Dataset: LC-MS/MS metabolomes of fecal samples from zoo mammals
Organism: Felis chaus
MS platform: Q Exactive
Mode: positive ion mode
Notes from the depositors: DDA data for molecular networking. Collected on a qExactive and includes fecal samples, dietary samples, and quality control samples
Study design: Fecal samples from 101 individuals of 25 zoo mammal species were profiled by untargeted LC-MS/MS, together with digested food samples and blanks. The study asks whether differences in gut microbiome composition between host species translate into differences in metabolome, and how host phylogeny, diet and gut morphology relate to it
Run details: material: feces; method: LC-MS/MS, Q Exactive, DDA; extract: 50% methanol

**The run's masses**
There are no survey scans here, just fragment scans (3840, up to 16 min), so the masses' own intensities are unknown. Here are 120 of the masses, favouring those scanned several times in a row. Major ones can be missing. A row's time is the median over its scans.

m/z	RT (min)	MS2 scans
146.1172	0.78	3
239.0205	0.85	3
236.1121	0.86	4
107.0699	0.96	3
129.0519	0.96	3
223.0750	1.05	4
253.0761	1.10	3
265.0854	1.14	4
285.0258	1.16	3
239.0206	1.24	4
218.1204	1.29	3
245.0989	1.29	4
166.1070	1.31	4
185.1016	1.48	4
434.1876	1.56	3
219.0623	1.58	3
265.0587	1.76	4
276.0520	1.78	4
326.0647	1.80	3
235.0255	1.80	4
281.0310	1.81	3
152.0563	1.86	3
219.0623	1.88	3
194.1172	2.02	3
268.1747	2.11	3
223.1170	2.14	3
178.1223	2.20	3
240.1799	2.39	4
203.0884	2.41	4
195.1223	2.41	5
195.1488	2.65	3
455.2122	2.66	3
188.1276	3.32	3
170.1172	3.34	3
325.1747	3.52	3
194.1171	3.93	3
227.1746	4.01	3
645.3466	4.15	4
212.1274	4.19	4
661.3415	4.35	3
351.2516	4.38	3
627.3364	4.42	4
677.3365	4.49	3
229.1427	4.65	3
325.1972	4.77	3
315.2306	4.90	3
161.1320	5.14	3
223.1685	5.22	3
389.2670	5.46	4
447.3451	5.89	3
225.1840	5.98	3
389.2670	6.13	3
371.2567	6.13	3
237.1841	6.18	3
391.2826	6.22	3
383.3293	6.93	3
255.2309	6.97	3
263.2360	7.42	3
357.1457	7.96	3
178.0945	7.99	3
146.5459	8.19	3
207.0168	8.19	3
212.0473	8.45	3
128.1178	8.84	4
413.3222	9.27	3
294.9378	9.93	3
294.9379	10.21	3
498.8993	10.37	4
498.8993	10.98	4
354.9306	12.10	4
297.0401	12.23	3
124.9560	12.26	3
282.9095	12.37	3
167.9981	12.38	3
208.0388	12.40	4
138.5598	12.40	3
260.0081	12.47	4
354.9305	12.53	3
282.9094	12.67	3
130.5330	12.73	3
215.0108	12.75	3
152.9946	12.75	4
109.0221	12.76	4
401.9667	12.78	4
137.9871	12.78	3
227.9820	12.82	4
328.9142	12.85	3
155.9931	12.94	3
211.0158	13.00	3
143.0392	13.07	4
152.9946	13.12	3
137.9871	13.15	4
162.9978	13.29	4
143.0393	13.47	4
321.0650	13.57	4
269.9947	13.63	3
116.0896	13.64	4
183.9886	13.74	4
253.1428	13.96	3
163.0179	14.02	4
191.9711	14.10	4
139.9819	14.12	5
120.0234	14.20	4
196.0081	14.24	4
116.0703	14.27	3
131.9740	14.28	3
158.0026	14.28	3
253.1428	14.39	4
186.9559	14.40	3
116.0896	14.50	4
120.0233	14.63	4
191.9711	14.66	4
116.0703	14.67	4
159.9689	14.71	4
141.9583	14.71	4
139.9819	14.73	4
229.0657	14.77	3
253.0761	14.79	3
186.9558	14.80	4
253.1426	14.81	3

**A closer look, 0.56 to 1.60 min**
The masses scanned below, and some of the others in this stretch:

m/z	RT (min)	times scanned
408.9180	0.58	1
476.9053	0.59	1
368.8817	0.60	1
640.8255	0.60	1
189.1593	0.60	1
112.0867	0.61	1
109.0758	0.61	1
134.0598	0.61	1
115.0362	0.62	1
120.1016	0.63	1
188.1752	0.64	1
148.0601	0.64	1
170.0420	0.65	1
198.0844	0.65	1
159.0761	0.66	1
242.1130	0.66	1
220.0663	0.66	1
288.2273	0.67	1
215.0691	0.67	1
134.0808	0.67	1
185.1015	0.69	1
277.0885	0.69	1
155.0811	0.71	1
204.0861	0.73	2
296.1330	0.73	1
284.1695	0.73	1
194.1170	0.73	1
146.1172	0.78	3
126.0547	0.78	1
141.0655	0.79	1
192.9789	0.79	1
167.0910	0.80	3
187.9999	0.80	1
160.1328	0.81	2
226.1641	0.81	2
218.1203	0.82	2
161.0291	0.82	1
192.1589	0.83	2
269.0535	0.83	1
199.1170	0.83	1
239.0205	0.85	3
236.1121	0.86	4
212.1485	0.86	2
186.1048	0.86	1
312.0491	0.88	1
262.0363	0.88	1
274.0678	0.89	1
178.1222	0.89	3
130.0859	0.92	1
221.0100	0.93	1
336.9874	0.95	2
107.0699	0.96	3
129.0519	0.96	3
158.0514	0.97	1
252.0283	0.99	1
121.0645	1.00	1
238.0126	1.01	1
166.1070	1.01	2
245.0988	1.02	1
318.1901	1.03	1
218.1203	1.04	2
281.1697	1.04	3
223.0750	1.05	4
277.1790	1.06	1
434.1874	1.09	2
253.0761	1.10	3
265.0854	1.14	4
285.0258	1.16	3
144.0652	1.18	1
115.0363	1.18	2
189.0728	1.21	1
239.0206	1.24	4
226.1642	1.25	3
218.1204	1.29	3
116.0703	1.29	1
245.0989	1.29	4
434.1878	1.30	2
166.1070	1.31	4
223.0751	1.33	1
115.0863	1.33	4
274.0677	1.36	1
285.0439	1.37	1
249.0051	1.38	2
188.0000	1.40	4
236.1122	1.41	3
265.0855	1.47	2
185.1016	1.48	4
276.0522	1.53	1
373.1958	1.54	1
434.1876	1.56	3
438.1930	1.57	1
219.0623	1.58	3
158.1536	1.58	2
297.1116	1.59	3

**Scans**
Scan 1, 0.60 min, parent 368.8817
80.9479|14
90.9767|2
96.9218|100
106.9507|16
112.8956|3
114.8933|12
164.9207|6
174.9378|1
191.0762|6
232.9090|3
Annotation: Likely inorganic or metal-containing ion. Estimated probability 0.65.

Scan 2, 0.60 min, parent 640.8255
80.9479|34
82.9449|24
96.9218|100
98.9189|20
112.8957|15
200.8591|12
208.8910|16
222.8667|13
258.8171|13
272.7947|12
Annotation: Likely inorganic or metal-containing ion. Estimated probability 0.65.

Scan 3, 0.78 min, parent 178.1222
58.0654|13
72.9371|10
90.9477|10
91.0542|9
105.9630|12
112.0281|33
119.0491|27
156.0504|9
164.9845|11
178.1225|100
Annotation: Tentative composition C11H16NO+.

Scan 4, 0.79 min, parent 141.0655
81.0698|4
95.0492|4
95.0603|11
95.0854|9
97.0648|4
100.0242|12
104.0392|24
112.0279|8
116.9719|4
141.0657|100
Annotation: Tentative composition C6H9N2O2+.

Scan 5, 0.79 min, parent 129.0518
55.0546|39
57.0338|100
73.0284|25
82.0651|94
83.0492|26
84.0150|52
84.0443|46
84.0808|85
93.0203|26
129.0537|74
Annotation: Low-mass fragments fit 84.0443 C4H6NO+, 73.0284 C3H5O2+, 57.0338 C3H5O+. Commonly read as 84.0443 (glutamate or glutamine fragment), though other structures fit. No formula scored well. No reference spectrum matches.

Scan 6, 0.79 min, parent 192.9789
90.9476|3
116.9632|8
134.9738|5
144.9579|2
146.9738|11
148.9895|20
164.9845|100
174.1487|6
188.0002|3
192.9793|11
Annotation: Likely inorganic or metal-containing ion. Estimated probability 0.80.

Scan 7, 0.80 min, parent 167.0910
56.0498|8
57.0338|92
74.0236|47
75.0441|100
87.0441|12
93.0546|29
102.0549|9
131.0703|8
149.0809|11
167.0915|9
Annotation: Likely Diglycerol, OCC(O)COCC(O)CO (C6H14O5, [M+H]+). Estimated probability 0.75. Likely class: Glycerolipids.
Chance of each structure for C6H14O5 [M+H]+: 75% Diglycerol, OCC(O)COCC(O)CO; 25% other
Fragment ions: m/z 167.0915 C6H15O5+ precursor; m/z 149.0809 C6H13O4+ (loss of H2O); m/z 131.0703 C6H11O3+ (loss of 2 H2O); m/z 93.0546 C3H9O3+ (loss of C3H6O2); m/z 87.0441 C4H7O2+; m/z 75.0441 C3H7O2+ (loss of C3H8O3); m/z 57.0338 C3H5O+

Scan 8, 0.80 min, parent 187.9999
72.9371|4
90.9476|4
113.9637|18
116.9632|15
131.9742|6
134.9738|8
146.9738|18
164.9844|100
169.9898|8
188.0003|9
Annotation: Likely inorganic or metal-containing ion. Estimated probability 0.80.

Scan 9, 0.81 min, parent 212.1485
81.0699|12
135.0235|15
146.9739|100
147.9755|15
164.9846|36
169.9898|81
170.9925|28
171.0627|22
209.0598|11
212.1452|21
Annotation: Tentative composition C8H22NO5+. Another ion of the same compound would help confirm this. Much of the strong signal is not assigned to this ion.

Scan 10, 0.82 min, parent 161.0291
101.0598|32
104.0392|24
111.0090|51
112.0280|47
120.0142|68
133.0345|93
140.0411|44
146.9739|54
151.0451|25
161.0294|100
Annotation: Reads as magnesium adduct ion (MgC5H8NO2Na+). Estimated probability 0.67.

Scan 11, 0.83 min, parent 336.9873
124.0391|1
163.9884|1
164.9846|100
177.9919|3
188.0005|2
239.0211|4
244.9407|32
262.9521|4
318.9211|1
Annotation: Likely inorganic or metal-containing ion. Estimated probability 0.80.

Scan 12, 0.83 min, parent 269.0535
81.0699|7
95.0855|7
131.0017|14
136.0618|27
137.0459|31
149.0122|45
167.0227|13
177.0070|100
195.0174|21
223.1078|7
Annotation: Likely metal adduct ion. A better scan would help confirm this. Estimated probability 0.75.

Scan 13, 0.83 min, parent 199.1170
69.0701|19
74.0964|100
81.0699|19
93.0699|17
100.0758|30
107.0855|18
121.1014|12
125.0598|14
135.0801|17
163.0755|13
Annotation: The ion is C7H19O6+. Another ion of the same compound would help confirm this. Much of the strong signal is not assigned to this ion.

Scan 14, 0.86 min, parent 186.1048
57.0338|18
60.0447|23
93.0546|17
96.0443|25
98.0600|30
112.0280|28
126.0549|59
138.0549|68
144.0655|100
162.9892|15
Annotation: No formula scored well. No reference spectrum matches.

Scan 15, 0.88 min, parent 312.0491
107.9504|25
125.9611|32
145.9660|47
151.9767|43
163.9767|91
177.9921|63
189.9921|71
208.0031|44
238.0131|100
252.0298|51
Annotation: Reads as iron adduct ion (FeC9H20O8+). Estimated probability 0.84.

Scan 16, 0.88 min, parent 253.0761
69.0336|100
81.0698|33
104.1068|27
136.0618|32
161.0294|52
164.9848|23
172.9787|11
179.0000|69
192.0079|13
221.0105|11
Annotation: No formula scored well. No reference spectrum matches.

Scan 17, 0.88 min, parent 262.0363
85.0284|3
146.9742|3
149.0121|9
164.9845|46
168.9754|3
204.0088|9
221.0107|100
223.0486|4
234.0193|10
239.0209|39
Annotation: Tentative composition C9H12NO6S+. A better scan would help confirm this. Estimated probability 0.85.
Fragment ions: m/z 221.0107 C7H9O6S+ (loss of C2H3N); m/z 164.9845 C4H5O5S+ (loss of C5H7NO)

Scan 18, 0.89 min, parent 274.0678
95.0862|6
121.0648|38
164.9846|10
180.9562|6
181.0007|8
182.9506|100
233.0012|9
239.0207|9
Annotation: The ion is C9H17KNO6+. Another ion of the same compound would help confirm this. Much of the strong signal is not assigned to this ion.

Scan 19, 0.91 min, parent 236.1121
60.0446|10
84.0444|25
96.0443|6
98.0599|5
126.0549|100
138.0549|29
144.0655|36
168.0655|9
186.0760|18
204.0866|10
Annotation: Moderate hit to Methyl 2-acetamido-2-deoxy-beta-D-glucopyranoside, COC1OC(CO)C(O)C(O)C1NC(C)=O; C9H17NO6 as [M+H]+. The formula is firmer than the structure. Belongs to Organic oxygen compounds > Organooxygen compounds.
Fragment ions: m/z 204.0866 C8H14NO5+ (loss of CH4O); m/z 186.0760 C8H12NO4+; m/z 168.0655 C8H10NO3+; m/z 144.0655 C6H10NO3+ (loss of C3H8O3); m/z 138.0549 C7H8NO2+; m/z 126.0549 C6H8NO2+; m/z 96.0443 C5H6NO+; m/z 84.0444 C4H6NO+

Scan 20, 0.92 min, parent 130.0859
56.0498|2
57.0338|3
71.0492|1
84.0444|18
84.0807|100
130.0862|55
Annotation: Tentatively Pipecolic acid, O=C(O)C1CCCCN1 (C6H11NO2, [M+H]+). Estimated probability 0.69. Likely class: Carboxylic acids and derivatives.
Chance of each structure for C6H11NO2 [M+H]+: 69% Pipecolic acid, O=C(O)C1CCCCN1; 31% other
Fragment ions: m/z 130.0862 C6H12NO2+ precursor; m/z 84.0807 C5H10N+ (loss of CH2O2); m/z 84.0444 C4H6NO+ (loss of C2H6O)

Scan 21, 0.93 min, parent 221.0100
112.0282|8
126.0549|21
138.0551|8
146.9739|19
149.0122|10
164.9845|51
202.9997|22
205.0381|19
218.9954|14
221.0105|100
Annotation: Reads as iron adduct ion (FeC6H13O5+). A better scan would help confirm this. Estimated probability 0.70.

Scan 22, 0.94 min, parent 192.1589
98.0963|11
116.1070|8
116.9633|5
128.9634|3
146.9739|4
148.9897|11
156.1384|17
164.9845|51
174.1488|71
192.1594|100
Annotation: Tentatively Triisopropanolamine, CC(O)CN(CC(C)O)CC(C)O (C9H21NO3, [M+H]+). Estimated probability 0.55. Likely class: Organonitrogen compounds.
Chance of each structure for C9H21NO3 [M+H]+: 55% Triisopropanolamine, CC(O)CN(CC(C)O)CC(C)O; 45% other
Fragment ions: m/z 192.1594 C9H22NO3+ precursor; m/z 174.1488 C9H20NO2+ (loss of H2O); m/z 156.1384 C9H18NO+ (loss of 2 H2O); m/z 116.1070 C6H14NO+ (loss of C3H8O2); m/z 98.0963 C6H12N+

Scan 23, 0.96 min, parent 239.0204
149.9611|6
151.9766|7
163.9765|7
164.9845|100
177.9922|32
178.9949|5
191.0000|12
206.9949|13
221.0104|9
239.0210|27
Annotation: Reads as iron adduct ion (FeC6H15O6+). Estimated probability 0.93.

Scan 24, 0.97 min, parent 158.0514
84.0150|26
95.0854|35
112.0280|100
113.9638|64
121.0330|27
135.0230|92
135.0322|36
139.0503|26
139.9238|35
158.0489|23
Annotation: No formula scored well. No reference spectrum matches.

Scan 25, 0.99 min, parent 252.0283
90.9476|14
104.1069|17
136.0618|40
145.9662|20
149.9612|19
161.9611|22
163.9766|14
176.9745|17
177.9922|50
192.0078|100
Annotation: Reads as iron adduct ion (FeC7H16O6+). Estimated probability 0.90.

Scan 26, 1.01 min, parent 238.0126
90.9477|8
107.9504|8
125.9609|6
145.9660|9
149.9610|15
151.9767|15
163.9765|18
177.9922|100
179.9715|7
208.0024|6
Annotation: Likely inorganic or metal-containing ion. Estimated probability 0.80.

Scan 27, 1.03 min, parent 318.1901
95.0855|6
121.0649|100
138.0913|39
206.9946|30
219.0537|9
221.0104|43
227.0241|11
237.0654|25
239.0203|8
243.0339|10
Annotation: Low-mass fragments fit 138.0913 C8H12NO+, 121.0649 C8H9O+, 95.0855 C7H11+. No formula scored well. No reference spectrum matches.

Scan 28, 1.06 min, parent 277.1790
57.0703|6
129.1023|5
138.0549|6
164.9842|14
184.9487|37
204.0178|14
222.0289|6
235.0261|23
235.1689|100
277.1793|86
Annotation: Tentative composition C17H25O3+. A better scan would help confirm this. Estimated probability 0.78.
Fragment ions: m/z 277.1793 C17H25O3+ precursor; m/z 235.1689 C15H23O2+ (loss of C2H2O); m/z 57.0703 C4H9+

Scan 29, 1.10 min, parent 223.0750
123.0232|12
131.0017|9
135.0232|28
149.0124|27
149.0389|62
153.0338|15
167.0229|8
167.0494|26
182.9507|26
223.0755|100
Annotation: Tentative composition C10H16NaO2S+. Another ion of the same compound would help confirm this. Estimated probability 0.57.
Fragment ions: m/z 223.0755 C10H16NaO2S+ precursor; m/z 167.0494 C7H12NaOS+ (loss of C3H4O); m/z 153.0338 C6H10NaOS+ (loss of C4H6O); m/z 149.0389 C7H10NaS+ (loss of C3H6O2); m/z 135.0232 C6H8NaS+ (loss of C4H8O2); m/z 123.0232 C5H8NaS+

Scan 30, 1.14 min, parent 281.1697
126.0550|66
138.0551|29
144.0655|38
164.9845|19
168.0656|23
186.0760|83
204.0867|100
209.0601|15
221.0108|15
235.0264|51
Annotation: C11H25N2O6+; most likely C11H21NO6 as [M+NH4]+. No structure assigned. Estimated probability 0.88. Likely class: Organooxygen compounds.
Chance of each structure for C11H21NO6 [M+NH4]+: 42% CC(=O)NC1C(OC(C)C)OC(CO)C(O)C1O; 24% CCCOC1OC(CO)C(O)C(O)C1NC(C)=O; 34% other
Fragment ions: m/z 204.0867 C8H14NO5+; m/z 186.0760 C8H12NO4+; m/z 168.0656 C8H10NO3+; m/z 144.0655 C6H10NO3+; m/z 138.0551 C7H8NO2+; m/z 126.0550 C6H8NO2+

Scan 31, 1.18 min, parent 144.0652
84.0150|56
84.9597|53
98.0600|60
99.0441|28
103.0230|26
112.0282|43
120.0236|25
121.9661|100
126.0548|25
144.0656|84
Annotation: Tentative composition C6H10NO3+. A better scan would help confirm this.

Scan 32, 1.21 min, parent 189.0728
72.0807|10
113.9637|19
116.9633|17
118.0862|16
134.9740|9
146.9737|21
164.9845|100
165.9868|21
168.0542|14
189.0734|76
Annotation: The ion is C6H14NaO5+. Another ion of the same compound would help confirm this. Much of the strong signal is not assigned to this ion.

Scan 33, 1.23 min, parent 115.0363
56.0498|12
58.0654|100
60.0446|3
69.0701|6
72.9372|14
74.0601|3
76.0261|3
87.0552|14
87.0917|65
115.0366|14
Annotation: No formula scored well. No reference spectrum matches.

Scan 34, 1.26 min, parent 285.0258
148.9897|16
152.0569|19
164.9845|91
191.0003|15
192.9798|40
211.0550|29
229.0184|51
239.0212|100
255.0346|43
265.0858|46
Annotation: Precursor loses CH2O2 to 239.0212. No formula scored well. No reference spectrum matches.

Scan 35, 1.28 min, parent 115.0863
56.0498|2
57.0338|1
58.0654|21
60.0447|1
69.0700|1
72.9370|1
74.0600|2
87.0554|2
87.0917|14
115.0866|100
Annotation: Tentatively 1,3-Dimethyl-2-imidazolidinone, CN1CCN(C)C1=O (C5H10N2O, [M+H]+). Estimated probability 0.67.
Chance of each structure for C5H10N2O [M+H]+: 67% 1,3-Dimethyl-2-imidazolidinone, CN1CCN(C)C1=O; 7% 1-methylpiperazin-2-one, CN1CCNCC1=O; 26% other
Fragment ions: m/z 115.0866 C5H11N2O+ precursor; m/z 87.0917 C4H11N2+ (loss of CO); m/z 87.0554 C3H7N2O+ (loss of C2H4); m/z 74.0600 C3H8NO+ (loss of C2H3N); m/z 60.0447 C2H6NO+ (loss of C3H5N); m/z 58.0654 C3H8N+ (loss of C2H3NO); m/z 57.0338 C3H5O+ (loss of C2H6N2); m/z 56.0498 C3H6N+ (loss of C2H5NO)

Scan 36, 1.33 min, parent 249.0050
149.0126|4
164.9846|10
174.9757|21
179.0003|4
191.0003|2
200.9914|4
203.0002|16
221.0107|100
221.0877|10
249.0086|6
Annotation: Precursor loses CO to 221.0107, CH2O2 to 203.0002. Tentative formulas, best first: C11H6ClN2O3+, score 0.72; C8H9O7S+, score 0.21. If right, neutral C11H5ClN2O3, [M+H]+. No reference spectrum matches.

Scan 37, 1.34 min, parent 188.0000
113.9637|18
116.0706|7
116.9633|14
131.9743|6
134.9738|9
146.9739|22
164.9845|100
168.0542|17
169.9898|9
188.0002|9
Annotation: Likely inorganic or metal-containing ion. Estimated probability 0.80.

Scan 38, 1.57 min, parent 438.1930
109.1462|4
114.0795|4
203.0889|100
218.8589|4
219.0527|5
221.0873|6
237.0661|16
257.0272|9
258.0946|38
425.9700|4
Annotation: Tentative formulas, best first: C22H32NO6S+, score 0.29. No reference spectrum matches.

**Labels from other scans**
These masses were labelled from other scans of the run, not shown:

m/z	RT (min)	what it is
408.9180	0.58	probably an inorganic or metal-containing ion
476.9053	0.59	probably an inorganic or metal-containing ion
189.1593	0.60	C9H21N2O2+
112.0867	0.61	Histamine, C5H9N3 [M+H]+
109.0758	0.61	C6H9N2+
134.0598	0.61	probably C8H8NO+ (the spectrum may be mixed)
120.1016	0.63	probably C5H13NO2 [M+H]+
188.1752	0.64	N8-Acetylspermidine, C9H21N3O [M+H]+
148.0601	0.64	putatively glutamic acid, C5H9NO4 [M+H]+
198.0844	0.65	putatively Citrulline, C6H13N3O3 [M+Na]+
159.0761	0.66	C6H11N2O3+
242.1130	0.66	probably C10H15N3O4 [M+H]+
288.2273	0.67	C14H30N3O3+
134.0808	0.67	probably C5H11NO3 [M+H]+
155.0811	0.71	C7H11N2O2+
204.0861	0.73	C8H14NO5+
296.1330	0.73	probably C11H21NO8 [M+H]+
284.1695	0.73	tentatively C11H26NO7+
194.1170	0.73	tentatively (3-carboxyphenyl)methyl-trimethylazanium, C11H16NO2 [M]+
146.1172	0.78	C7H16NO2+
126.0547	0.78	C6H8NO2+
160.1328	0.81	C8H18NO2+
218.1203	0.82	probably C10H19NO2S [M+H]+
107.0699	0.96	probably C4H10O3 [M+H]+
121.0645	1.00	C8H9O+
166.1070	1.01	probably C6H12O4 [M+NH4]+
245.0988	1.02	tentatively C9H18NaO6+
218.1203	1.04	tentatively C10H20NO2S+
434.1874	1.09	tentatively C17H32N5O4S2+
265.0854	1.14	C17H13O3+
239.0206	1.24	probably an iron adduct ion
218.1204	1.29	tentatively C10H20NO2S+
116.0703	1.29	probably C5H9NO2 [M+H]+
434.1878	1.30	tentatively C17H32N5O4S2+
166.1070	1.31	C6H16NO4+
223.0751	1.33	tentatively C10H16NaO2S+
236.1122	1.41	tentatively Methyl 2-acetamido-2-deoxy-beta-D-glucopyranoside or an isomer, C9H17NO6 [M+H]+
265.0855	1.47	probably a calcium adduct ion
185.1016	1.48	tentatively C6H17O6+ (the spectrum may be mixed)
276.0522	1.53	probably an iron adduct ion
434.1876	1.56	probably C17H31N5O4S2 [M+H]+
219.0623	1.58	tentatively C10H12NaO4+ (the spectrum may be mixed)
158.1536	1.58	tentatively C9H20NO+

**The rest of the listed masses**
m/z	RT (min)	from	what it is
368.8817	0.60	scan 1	probably an inorganic or metal-containing ion
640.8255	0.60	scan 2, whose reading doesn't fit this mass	unassigned
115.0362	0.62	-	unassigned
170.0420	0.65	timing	probably [M+Na]+ of the molecule that gives 148.0601 (putatively glutamic acid)
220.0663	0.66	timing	probably [M+2Na-H]+ of the molecule that gives 198.0844 (putatively Citrulline)
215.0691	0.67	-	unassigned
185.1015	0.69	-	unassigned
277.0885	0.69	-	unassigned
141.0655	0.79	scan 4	tentatively C6H9N2O2+
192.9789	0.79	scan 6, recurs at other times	probably an inorganic or metal-containing ion (perhaps background, or a peak's tail)
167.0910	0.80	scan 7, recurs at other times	likely Diglycerol, C6H14O5 [M+H]+ (perhaps background, or a peak's tail)
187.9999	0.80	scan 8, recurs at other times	probably an inorganic or metal-containing ion (perhaps background, or a peak's tail)
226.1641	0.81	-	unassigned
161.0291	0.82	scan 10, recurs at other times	probably a magnesium adduct ion (perhaps background, or a peak's tail)
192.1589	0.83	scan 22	tentatively Triisopropanolamine, C9H21NO3 [M+H]+, usually a lab contaminant
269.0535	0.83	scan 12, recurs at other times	probably a metal adduct ion (perhaps background, or a peak's tail)
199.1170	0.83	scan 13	probably C7H19O6+ (the spectrum may be mixed)
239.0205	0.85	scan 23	probably an iron adduct ion
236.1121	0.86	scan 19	tentatively Methyl 2-acetamido-2-deoxy-beta-D-glucopyranoside or an isomer, C9H17NO6 [M+H]+
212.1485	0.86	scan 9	tentatively C8H22NO5+ (the spectrum may be mixed)
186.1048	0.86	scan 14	unassigned
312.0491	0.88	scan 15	probably an iron adduct ion
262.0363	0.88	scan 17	tentatively C9H12NO6S+
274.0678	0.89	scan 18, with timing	probably [M+K]+ of the molecule that gives 236.1121 (C9H17NO6)
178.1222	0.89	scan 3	tentatively C11H16NO+
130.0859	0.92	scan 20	tentatively Pipecolic acid, C6H11NO2 [M+H]+
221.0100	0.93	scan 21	probably an iron adduct ion
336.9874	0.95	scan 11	probably an inorganic or metal-containing ion
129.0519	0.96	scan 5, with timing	probably [M+Na]+ of the molecule that gives 107.0699 (C4H10O3)
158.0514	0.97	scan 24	unassigned
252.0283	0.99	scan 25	probably an iron adduct ion
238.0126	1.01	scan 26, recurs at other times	probably an inorganic or metal-containing ion (perhaps background, or a peak's tail)
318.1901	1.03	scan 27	unassigned
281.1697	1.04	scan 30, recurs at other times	probably C11H21NO6 [M+NH4]+ (perhaps background, or a peak's tail)
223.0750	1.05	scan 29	tentatively C10H16NaO2S+
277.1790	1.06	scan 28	tentatively C17H25O3+
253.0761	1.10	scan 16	unassigned
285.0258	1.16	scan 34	unassigned
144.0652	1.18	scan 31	tentatively C6H10NO3+
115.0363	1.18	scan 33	unassigned
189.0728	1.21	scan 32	probably C6H14NaO5+ (the spectrum may be mixed)
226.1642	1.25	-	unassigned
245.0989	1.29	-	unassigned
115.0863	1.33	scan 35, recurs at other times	tentatively 1,3-Dimethyl-2-imidazolidinone, C5H10N2O [M+H]+ (perhaps background, or a peak's tail)
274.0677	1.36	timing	probably [M+K]+ of the molecule that gives 236.1122 (C9H17NO6)
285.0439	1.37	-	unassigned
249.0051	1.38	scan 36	unassigned
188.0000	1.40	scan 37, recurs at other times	probably an inorganic or metal-containing ion (perhaps background, or a peak's tail)
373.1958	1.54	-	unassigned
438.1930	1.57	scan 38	unassigned
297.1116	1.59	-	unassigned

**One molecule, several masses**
- At 0.64 min, 2 masses probably come from one molecule, putatively glutamic acid (C5H9NO4): 148.0601 [M+H]+ and 170.0420 [M+Na]+.
- At 0.65 min, 2 masses probably come from one molecule, putatively Citrulline (C6H13N3O3): 198.0844 [M+Na]+ and 220.0663 [M+2Na-H]+.
- At 0.86 min, 2 masses probably come from one molecule, tentatively Methyl 2-acetamido-2-deoxy-beta-D-glucopyranoside or an isomer (C9H17NO6): 236.1121 [M+H]+ and 274.0678 [M+K]+.
- At 0.96 min, 2 masses probably come from one molecule, C4H10O3: 107.0699 [M+H]+ and 129.0519 [M+Na]+.
- At 1.41 min, 2 masses probably come from one molecule, tentatively Methyl 2-acetamido-2-deoxy-beta-D-glucopyranoside or an isomer (C9H17NO6): 236.1122 [M+H]+ and 274.0677 [M+K]+.